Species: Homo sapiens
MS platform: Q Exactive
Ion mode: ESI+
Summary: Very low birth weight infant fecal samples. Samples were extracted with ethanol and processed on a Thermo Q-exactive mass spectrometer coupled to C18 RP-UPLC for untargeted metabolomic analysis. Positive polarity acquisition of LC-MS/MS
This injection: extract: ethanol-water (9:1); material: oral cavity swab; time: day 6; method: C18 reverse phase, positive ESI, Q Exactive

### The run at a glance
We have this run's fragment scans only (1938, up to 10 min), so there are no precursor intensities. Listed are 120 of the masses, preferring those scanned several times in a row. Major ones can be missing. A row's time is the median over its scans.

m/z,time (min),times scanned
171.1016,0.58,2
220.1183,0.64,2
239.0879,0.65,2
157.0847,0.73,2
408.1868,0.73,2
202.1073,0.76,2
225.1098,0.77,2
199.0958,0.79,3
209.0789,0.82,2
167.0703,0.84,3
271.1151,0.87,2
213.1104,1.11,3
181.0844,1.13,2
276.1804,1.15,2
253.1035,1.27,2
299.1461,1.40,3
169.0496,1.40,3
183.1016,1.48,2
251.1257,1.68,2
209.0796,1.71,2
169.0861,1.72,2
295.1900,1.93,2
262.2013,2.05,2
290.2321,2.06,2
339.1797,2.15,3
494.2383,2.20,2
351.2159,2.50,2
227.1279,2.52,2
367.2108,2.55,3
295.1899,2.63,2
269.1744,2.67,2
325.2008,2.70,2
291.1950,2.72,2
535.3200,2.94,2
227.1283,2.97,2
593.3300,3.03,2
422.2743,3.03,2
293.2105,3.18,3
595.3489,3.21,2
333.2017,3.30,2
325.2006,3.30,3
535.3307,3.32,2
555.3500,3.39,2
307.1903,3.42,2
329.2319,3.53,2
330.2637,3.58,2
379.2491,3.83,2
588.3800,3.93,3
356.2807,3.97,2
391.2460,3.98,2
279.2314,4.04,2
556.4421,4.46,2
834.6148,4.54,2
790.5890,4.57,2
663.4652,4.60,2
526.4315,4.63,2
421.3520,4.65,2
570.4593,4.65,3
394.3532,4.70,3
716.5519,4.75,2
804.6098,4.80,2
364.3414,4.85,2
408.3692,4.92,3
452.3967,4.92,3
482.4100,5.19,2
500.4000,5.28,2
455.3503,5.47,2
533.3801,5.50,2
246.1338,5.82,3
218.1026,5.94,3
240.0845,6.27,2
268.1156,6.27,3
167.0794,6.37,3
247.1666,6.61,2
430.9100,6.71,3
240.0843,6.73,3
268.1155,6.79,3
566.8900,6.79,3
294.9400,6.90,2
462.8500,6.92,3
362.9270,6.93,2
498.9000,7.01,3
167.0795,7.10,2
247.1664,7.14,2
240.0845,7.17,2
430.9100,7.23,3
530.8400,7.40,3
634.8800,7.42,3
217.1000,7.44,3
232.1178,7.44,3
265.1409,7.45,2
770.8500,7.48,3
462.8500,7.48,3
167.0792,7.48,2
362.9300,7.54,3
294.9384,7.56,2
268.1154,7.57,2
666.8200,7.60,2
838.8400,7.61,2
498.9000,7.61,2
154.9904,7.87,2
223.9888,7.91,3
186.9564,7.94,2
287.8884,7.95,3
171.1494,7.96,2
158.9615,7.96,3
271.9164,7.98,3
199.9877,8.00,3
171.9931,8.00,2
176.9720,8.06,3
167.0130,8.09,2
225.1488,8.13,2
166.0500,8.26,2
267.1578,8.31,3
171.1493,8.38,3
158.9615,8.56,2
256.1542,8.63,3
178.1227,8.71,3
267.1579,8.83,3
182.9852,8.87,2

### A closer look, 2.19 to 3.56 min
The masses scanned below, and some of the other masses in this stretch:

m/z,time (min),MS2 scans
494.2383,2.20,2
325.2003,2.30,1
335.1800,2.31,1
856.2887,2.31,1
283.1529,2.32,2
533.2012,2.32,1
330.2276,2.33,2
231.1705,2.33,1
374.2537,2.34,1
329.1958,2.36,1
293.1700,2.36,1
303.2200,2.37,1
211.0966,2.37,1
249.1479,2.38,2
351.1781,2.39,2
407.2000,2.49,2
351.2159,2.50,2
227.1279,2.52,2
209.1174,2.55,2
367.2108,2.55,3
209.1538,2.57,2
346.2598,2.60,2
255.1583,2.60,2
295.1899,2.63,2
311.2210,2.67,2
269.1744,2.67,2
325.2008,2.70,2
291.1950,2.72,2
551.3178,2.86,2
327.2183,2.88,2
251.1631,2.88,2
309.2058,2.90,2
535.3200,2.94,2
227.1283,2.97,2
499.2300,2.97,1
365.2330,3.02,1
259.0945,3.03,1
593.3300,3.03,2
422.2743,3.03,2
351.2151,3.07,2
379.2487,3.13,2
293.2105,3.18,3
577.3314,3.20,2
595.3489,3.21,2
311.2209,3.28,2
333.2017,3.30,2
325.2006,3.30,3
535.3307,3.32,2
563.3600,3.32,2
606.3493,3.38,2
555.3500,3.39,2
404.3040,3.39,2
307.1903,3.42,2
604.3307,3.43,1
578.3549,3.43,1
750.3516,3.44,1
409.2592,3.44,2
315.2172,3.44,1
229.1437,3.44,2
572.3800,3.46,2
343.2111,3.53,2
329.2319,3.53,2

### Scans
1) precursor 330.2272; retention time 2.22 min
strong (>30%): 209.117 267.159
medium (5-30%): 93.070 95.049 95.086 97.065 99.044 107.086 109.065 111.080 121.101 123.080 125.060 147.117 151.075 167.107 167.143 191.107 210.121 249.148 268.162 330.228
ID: Likely formula C17H28O5 ([M+NH4]+, ion C17H32NO5+).
Structure candidates for C17H28O5 [M+NH4]+, most likely first:
Arteether, CCOC1OC2OC3(C)CCC4C(C)CCC(C1C)C24OO3 (23%)
something else (77%)
Peak formulas, by exact mass:
330.228: precursor
267.159: C15H23O4+
249.148: C15H21O3+
167.143: C11H19O+
167.107: C10H15O2+
151.075: C9H11O2+
147.117: C11H15+
125.060: C7H9O2+
111.080: C7H11O+
109.065: C7H9O+
107.086: C8H11+
99.044: C5H7O2+
97.065: C6H9O+
95.086: C7H11+
95.049: C6H7O+
93.070: C7H9+

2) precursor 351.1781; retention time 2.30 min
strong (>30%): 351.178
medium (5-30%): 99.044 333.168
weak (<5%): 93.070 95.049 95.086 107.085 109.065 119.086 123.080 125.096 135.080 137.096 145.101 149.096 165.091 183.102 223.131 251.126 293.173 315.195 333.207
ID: Likely formula C17H28O6 ([M+Na]+, ion C17H28NaO6+).
Peak formulas, by exact mass:
351.178: precursor
333.168: C17H26NaO5+ (H2O lost)
293.173: C15H26NaO4+ (C2H2O2 lost)
251.126: C12H20NaO4+
223.131: C11H20NaO3+
183.102: C10H15O3+
165.091: C10H13O2+
149.096: C10H13O+
145.101: C11H13+
137.096: C9H13O+
119.086: C9H11+
109.065: C7H9O+
107.085: C8H11+
99.044: C5H7O2+
95.086: C7H11+
95.049: C6H7O+
93.070: C7H9+

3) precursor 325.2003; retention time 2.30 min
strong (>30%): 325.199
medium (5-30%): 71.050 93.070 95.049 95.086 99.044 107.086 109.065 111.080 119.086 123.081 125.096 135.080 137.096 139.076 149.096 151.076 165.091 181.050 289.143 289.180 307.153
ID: Composition C18H29O5+; not identified further. A better scan would help confirm this.
Peak formulas, by exact mass:
325.199: precursor
289.180: C18H25O3+ (2 H2O lost)
181.050: C9H9O4+
165.091: C10H13O2+
151.076: C9H11O2+
149.096: C10H13O+
139.076: C8H11O2+
137.096: C9H13O+
119.086: C9H11+
111.080: C7H11O+
109.065: C7H9O+
107.086: C8H11+
99.044: C5H7O2+
95.086: C7H11+
95.049: C6H7O+
93.070: C7H9+
71.050: C4H7O+

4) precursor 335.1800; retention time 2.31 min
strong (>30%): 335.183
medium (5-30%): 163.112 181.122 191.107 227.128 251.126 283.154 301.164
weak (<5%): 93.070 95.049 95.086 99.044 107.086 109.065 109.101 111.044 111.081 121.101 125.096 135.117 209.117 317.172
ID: By mass alone: 135.117 C10H15+, 109.101 C8H13+, 107.086 C8H11+, 95.086 C7H11+, 93.070 C7H9+. Formula: undetermined. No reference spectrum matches.

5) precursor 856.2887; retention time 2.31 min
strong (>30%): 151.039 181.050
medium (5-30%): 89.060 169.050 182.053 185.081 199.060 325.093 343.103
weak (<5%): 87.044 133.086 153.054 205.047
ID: Likely formula C38H46O21 ([M+NH4]+, ion C38H50NO21+). Likely class: Tannins.
Structure candidates for C38H46O21 [M+NH4]+, most likely first:
COc1cc(C(=O)OCC2OC(Oc3cc(OC)c(OC)c(OC)c3)C(O)C(O)C2O)ccc1OC1OC(COC(=O)c2cc(OC)c(O)c(OC)c2)C(O)C(O)C1O (in silico) (11%)
something else (89%)
Peak formulas, by exact mass:
343.103: C15H19O9+
325.093: C15H17O8+
199.060: C9H11O5+
185.081: C9H13O4+
181.050: C9H9O4+
169.050: C8H9O4+
151.039: C8H7O3+
89.060: C4H9O2+

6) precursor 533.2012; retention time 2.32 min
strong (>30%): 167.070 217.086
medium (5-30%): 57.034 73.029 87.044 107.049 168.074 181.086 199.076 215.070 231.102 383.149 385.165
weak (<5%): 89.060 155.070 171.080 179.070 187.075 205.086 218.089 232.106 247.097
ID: Composition C27H33O11+; not identified further.
Peak formulas, by exact mass:
385.165: C22H25O6+
383.149: C22H23O6+
247.097: C14H15O4+
231.102: C14H15O3+
217.086: C13H13O3+
215.070: C13H11O3+
199.076: C13H11O2+
187.075: C12H11O2+
181.086: C10H13O3+
179.070: C10H11O3+
171.080: C12H11O+
167.070: C9H11O3+
155.070: C8H11O3+
107.049: C7H7O+
89.060: C4H9O2+
87.044: C4H7O2+
73.029: C3H5O2+
57.034: C3H5O+

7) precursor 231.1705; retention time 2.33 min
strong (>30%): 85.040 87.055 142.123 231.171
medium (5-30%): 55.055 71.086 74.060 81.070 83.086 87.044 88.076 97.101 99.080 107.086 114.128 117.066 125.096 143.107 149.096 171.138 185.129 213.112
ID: Likely formula C11H22N2O3 ([M+H]+, ion C11H23N2O3+).
Peak formulas, by exact mass:
231.171: precursor
185.129: C9H17N2O2+ (C2H6O lost)
171.138: C10H19O2+ (CH4N2O lost)
149.096: C10H13O+
143.107: C8H15O2+ (C3H8N2O lost)
142.123: C8H16NO+ (C3H7NO2 lost)
117.066: C4H9N2O2+
114.128: C7H16N+
107.086: C8H11+
99.080: C6H11O+
97.101: C7H13+
88.076: C4H10NO+
87.055: C3H7N2O+
85.040: C3H5N2O+
83.086: C6H11+
81.070: C6H9+
74.060: C3H8NO+
71.086: C5H11+
55.055: C4H7+

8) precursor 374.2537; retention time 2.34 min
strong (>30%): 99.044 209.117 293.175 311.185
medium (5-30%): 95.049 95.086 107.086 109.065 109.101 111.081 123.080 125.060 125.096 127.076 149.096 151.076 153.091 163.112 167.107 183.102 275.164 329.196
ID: Likely formula C19H32O6 ([M+NH4]+, ion C19H36NO6+).
Peak formulas, by exact mass:
329.196: C17H29O6+ (C2H7N lost)
311.185: C17H27O5+
293.175: C17H25O4+
275.164: C17H23O3+
183.102: C10H15O3+
167.107: C10H15O2+
163.112: C11H15O+
153.091: C9H13O2+
151.076: C9H11O2+
149.096: C10H13O+
127.076: C7H11O2+
125.060: C7H9O2+
111.081: C7H11O+
109.101: C8H13+
109.065: C7H9O+
107.086: C8H11+
99.044: C5H7O2+
95.086: C7H11+
95.049: C6H7O+

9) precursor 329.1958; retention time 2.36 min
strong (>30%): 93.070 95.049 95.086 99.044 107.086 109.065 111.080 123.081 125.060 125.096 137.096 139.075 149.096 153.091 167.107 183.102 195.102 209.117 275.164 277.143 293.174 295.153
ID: Comes out with scan 2, and together they fit one molecule, C17H28O6, as [M+Na]+ there and [M+H]+ here. So this ion is probably C17H29O6+.
Peak formulas, by exact mass:
295.153: C16H23O5+
293.174: C17H25O4+ (2 H2O lost)
277.143: C16H21O4+
275.164: C17H23O3+ (3 H2O lost)
209.117: C12H17O3+
195.102: C11H15O3+
183.102: C10H15O3+
167.107: C10H15O2+
153.091: C9H13O2+
149.096: C10H13O+
139.075: C8H11O2+
137.096: C9H13O+
125.060: C7H9O2+
111.080: C7H11O+
109.065: C7H9O+
107.086: C8H11+
99.044: C5H7O2+
95.086: C7H11+
95.049: C6H7O+
93.070: C7H9+

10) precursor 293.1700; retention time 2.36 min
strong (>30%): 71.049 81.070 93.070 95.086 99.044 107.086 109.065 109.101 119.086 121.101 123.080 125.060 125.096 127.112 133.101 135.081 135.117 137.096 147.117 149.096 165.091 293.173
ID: Best ion formula, uncertain: C15H26NaO4+.
Peak formulas, by exact mass:
293.173: precursor
165.091: C10H13O2+
149.096: C10H13O+
147.117: C11H15+
137.096: C9H13O+
135.117: C10H15+
133.101: C10H13+
127.112: C8H15O+
125.060: C7H9O2+
119.086: C9H11+
109.101: C8H13+
109.065: C7H9O+
107.086: C8H11+
99.044: C5H7O2+
95.086: C7H11+
93.070: C7H9+
81.070: C6H9+
71.049: C4H7O+

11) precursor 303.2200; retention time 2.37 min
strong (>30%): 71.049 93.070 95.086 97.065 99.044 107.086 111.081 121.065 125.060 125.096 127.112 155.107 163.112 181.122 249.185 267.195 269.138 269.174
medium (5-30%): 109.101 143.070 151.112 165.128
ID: By mass alone: 109.101 C8H13+, 95.086 C7H11+, 93.070 C7H9+. Formula: undetermined. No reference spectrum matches.

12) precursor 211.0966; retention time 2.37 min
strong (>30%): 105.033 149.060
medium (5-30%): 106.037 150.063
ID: Tentatively 2-(2-Hydroxyethoxy)ethyl benzoate, O=C(OCCOCCO)c1ccccc1 or a related isomer (C11H14O4, [M+H]+). Likely class: Benzene and substituted derivatives.
Structure candidates for C11H14O4 [M+H]+, most likely first:
2-(2-Hydroxyethoxy)ethyl benzoate, O=C(OCCOCCO)c1ccccc1 (44%)
something else (56%)
Peak formulas, by exact mass:
149.060: C9H9O2+ (C2H6O2 lost)
105.033: C7H5O+

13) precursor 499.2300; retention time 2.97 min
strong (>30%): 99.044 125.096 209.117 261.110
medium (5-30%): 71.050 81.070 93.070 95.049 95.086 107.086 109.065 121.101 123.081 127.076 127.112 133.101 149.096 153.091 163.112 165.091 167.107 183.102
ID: Likely formula C13H18O4 ([2M+Na]+, ion C26H36NaO8+). Another ion of the same compound would help confirm this.
Peak formulas, by exact mass:
261.110: C13H18NaO4+
209.117: C12H17O3+
183.102: C10H15O3+
167.107: C10H15O2+
165.091: C10H13O2+
163.112: C11H15O+
153.091: C9H13O2+
149.096: C10H13O+
133.101: C10H13+
127.112: C8H15O+
127.076: C7H11O2+
109.065: C7H9O+
107.086: C8H11+
99.044: C5H7O2+
95.086: C7H11+
95.049: C6H7O+
93.070: C7H9+
81.070: C6H9+
71.050: C4H7O+

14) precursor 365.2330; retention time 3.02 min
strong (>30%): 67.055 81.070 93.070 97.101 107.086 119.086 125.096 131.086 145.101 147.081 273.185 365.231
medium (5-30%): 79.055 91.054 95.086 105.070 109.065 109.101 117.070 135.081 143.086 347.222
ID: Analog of 5-[5-(acetyloxymethyl)-1,2,4a-trimethyl-7-oxo-3,4,8,8a-tetrahydro-2H-naphthalen-1-yl]-3-methylpentanoic acid (CC(=O)OCC1=CC(=O)CC2C1(C)CCC(C)C2(C)CCC(C)CC(=O)O); mass difference -14.0157, -CH2. Likely C21H32O5, observed as [M+H]+. The formula is firmer than the structure.
Peak formulas, by exact mass:
365.231: precursor
147.081: C10H11O+
145.101: C11H13+
143.086: C11H11+
131.086: C10H11+
119.086: C9H11+
117.070: C9H9+
109.101: C8H13+
109.065: C7H9O+
107.086: C8H11+
105.070: C8H9+
97.101: C7H13+
95.086: C7H11+
93.070: C7H9+
91.054: C7H7+
81.070: C6H9+
79.055: C6H7+
67.055: C5H7+

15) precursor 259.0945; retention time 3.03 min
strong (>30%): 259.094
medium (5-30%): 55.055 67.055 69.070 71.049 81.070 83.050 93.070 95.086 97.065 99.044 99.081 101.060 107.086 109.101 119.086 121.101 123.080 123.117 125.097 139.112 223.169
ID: Likely formula C13H16O4 ([M+Na]+, ion C13H16NaO4+).
Peak formulas, by exact mass:
259.094: precursor
139.112: C9H15O+
123.117: C9H15+
119.086: C9H11+
109.101: C8H13+
107.086: C8H11+
101.060: C5H9O2+
99.081: C6H11O+
99.044: C5H7O2+
97.065: C6H9O+
95.086: C7H11+
93.070: C7H9+
83.050: C5H7O+
81.070: C6H9+
71.049: C4H7O+
69.070: C5H9+
67.055: C5H7+
55.055: C4H7+

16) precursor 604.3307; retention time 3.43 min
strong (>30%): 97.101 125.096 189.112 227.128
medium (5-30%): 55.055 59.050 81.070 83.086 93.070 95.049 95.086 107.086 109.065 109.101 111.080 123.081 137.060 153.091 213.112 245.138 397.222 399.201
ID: Likely formula C29H46O12 ([M+NH4]+, ion C29H50NO12+). A better scan would help confirm this.
Peak formulas, by exact mass:
399.201: C20H31O8+
397.222: C21H33O7+
245.138: C12H21O5+
227.128: C12H19O4+
213.112: C11H17O4+
189.112: C9H17O4+
153.091: C9H13O2+
137.060: C8H9O2+
111.080: C7H11O+
109.101: C8H13+
109.065: C7H9O+
107.086: C8H11+
97.101: C7H13+
95.086: C7H11+
95.049: C6H7O+
93.070: C7H9+
83.086: C6H11+
81.070: C6H9+
59.050: C3H7O+
55.055: C4H7+

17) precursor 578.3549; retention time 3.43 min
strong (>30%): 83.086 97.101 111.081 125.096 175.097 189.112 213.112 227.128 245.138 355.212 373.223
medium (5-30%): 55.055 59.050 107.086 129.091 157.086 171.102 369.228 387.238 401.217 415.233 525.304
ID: Best ion formula, uncertain: C28H52NO11+.
Peak formulas, by exact mass:
525.304: C28H45O9+ (2 H2O + NH3 lost)
415.233: C21H35O8+
401.217: C20H33O8+
387.238: C20H35O7+
373.223: C19H33O7+
369.228: C20H33O6+
355.212: C19H31O6+
245.138: C12H21O5+
227.128: C12H19O4+
213.112: C11H17O4+
189.112: C9H17O4+
175.097: C8H15O4+
171.102: C9H15O3+
157.086: C8H13O3+
129.091: C7H13O2+
111.081: C7H11O+
107.086: C8H11+
97.101: C7H13+
83.086: C6H11+
59.050: C3H7O+
55.055: C4H7+

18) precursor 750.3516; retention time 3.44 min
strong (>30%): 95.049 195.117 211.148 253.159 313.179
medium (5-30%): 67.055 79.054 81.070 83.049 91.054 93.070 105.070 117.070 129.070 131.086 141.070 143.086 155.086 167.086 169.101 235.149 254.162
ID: Likely formula C34H52O17 ([M+NH4]+, ion C34H56NO17+).
Peak formulas, by exact mass:
313.179: C20H25O3+
253.159: C18H21O+
235.149: C18H19+
211.148: C16H19+
195.117: C15H15+
169.101: C13H13+
167.086: C13H11+
155.086: C12H11+
143.086: C11H11+
141.070: C11H9+
131.086: C10H11+
129.070: C10H9+
117.070: C9H9+
105.070: C8H9+
95.049: C6H7O+
93.070: C7H9+
91.054: C7H7+
83.049: C5H7O+
81.070: C6H9+
79.054: C6H7+
67.055: C5H7+

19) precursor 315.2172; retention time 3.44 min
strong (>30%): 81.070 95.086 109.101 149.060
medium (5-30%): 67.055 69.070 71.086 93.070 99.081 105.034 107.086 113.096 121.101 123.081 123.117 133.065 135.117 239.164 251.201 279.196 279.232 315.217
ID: Likely formula C17H30O5 ([M+H]+, ion C17H31O5+).
Peak formulas, by exact mass:
315.217: precursor
279.196: C17H27O3+ (2 H2O lost)
251.201: C16H27O2+ (CH2O2 + H2O lost)
239.164: C14H23O3+ (C3H8O2 lost)
149.060: C9H9O2+
135.117: C10H15+
133.065: C9H9O+
123.117: C9H15+
113.096: C7H13O+
109.101: C8H13+
107.086: C8H11+
105.034: C7H5O+
99.081: C6H11O+
95.086: C7H11+
93.070: C7H9+
81.070: C6H9+
71.086: C5H11+
69.070: C5H9+
67.055: C5H7+

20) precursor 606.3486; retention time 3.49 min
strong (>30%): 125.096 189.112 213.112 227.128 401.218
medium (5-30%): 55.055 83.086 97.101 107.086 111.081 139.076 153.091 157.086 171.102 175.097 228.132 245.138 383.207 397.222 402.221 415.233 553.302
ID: Best ion formula, uncertain: C29H52NO12+.
Peak formulas, by exact mass:
553.302: C29H45O10+ (2 H2O + NH3 lost)
415.233: C21H35O8+
401.218: C20H33O8+
397.222: C21H33O7+
383.207: C20H31O7+
245.138: C12H21O5+
227.128: C12H19O4+
213.112: C11H17O4+
189.112: C9H17O4+
175.097: C8H15O4+
171.102: C9H15O3+
157.086: C8H13O3+
153.091: C9H13O2+
139.076: C8H11O2+
111.081: C7H11O+
107.086: C8H11+
97.101: C7H13+
83.086: C6H11+
55.055: C4H7+

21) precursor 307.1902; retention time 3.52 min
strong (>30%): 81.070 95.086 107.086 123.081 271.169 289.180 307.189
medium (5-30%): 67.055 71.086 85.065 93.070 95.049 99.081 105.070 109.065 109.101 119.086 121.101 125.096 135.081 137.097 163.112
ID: Composition C18H27O4+; not identified further. A better scan would help confirm this.
Peak formulas, by exact mass:
307.189: precursor
289.180: C18H25O3+ (H2O lost)
271.169: C18H23O2+ (2 H2O lost)
163.112: C11H15O+
137.097: C9H13O+
119.086: C9H11+
109.101: C8H13+
109.065: C7H9O+
107.086: C8H11+
105.070: C8H9+
99.081: C6H11O+
95.086: C7H11+
95.049: C6H7O+
93.070: C7H9+
85.065: C5H9O+
81.070: C6H9+
71.086: C5H11+
67.055: C5H7+

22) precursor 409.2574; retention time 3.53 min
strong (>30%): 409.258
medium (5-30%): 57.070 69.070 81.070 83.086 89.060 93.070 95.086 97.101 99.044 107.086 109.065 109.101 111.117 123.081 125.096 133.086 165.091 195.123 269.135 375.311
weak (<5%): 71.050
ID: Likely formula C21H38O6 ([M+Na]+, ion C21H38NaO6+). Another ion of the same compound would help confirm this.
Peak formulas, by exact mass:
409.258: precursor
269.135: C12H22NaO5+
195.123: C8H19O5+
165.091: C10H13O2+
111.117: C8H15+
109.101: C8H13+
109.065: C7H9O+
107.086: C8H11+
99.044: C5H7O2+
97.101: C7H13+
95.086: C7H11+
93.070: C7H9+
83.086: C6H11+
81.070: C6H9+
71.050: C4H7O+
69.070: C5H9+
57.070: C4H9+

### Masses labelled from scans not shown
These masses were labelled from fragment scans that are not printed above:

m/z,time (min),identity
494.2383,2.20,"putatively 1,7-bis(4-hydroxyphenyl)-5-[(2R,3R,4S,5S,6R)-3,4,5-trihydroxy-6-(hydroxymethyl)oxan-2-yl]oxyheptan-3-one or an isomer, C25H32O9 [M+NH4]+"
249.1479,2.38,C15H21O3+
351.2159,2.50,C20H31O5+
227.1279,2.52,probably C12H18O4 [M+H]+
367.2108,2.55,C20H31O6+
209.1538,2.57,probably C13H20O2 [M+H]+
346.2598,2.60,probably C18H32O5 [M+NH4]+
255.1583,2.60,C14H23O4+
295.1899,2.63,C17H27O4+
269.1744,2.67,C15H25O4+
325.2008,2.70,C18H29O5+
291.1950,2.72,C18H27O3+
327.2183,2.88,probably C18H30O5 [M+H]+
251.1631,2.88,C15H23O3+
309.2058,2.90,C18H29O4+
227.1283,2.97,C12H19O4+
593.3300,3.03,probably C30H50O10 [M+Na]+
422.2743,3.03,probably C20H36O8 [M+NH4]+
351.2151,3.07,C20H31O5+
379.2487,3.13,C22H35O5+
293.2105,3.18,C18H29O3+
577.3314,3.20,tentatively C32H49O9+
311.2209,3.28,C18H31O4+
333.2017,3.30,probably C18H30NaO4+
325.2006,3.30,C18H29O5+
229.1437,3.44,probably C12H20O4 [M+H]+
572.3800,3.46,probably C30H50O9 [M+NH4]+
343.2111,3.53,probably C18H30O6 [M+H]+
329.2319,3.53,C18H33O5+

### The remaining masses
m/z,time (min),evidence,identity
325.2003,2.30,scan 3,probably C18H29O5+
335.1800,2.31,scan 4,no label
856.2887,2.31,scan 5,probably C38H46O21 [M+NH4]+
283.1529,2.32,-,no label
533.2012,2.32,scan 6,C27H33O11+
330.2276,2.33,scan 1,probably C17H28O5 [M+NH4]+
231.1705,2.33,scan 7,probably C11H22N2O3 [M+H]+
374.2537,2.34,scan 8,probably C19H32O6 [M+NH4]+
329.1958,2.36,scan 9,probably C17H28O6 [M+H]+
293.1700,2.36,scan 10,tentatively C15H26NaO4+
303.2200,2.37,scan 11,no label
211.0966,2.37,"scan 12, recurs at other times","tentatively 2-(2-Hydroxyethoxy)ethyl benzoate or an isomer, C11H14O4 [M+H]+, usually a lab contaminant (perhaps background, or a peak's tail)"
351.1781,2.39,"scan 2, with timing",probably [M+Na]+ of the molecule that gives 329.1958 (C17H28O6)
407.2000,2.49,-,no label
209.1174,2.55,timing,probably [M+H-H2O]+ of the molecule that gives 227.1279 (C12H18O4)
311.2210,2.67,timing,probably [M+H-H2O]+ of the molecule that gives 346.2598 (C18H32O5)
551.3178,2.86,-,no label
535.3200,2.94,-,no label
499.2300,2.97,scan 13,probably C13H18O4 [2M+Na]+
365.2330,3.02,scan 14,probably C21H32O5 [M+H]+
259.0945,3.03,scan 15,probably C13H16O4 [M+Na]+
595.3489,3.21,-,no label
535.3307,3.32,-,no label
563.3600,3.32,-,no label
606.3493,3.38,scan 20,tentatively C29H52NO12+
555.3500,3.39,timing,probably [M+H]+ of the molecule that gives 572.3800 (C30H50O9)
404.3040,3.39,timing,probably [M+NH4]+ of the molecule that gives 409.2592 (C21H38O6)
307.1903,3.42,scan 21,probably C18H27O4+
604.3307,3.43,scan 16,probably C29H46O12 [M+NH4]+
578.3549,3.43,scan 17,tentatively C28H52NO11+
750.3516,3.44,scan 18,probably C34H52O17 [M+NH4]+
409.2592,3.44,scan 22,probably C21H38O6 [M+Na]+
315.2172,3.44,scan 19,probably C17H30O5 [M+H]+

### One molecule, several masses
- At 2.36 min, 2 masses probably come from one molecule, C17H28O6: 329.1958 [M+H]+ and 351.1781 [M+Na]+.
- At 2.52 min, 2 masses probably come from one molecule, C12H18O4: 227.1279 [M+H]+ and 209.1174 [M+H-H2O]+.
- At 2.60 min, 2 masses probably come from one molecule, C18H32O5: 346.2598 [M+NH4]+ and 311.2210 [M+H-H2O]+.
- At 3.44 min, 2 masses probably come from one molecule, C21H38O6: 409.2592 [M+Na]+ and 404.3040 [M+NH4]+.
- At 3.46 min, 2 masses probably come from one molecule, C30H50O9: 572.3800 [M+NH4]+ and 555.3500 [M+H]+.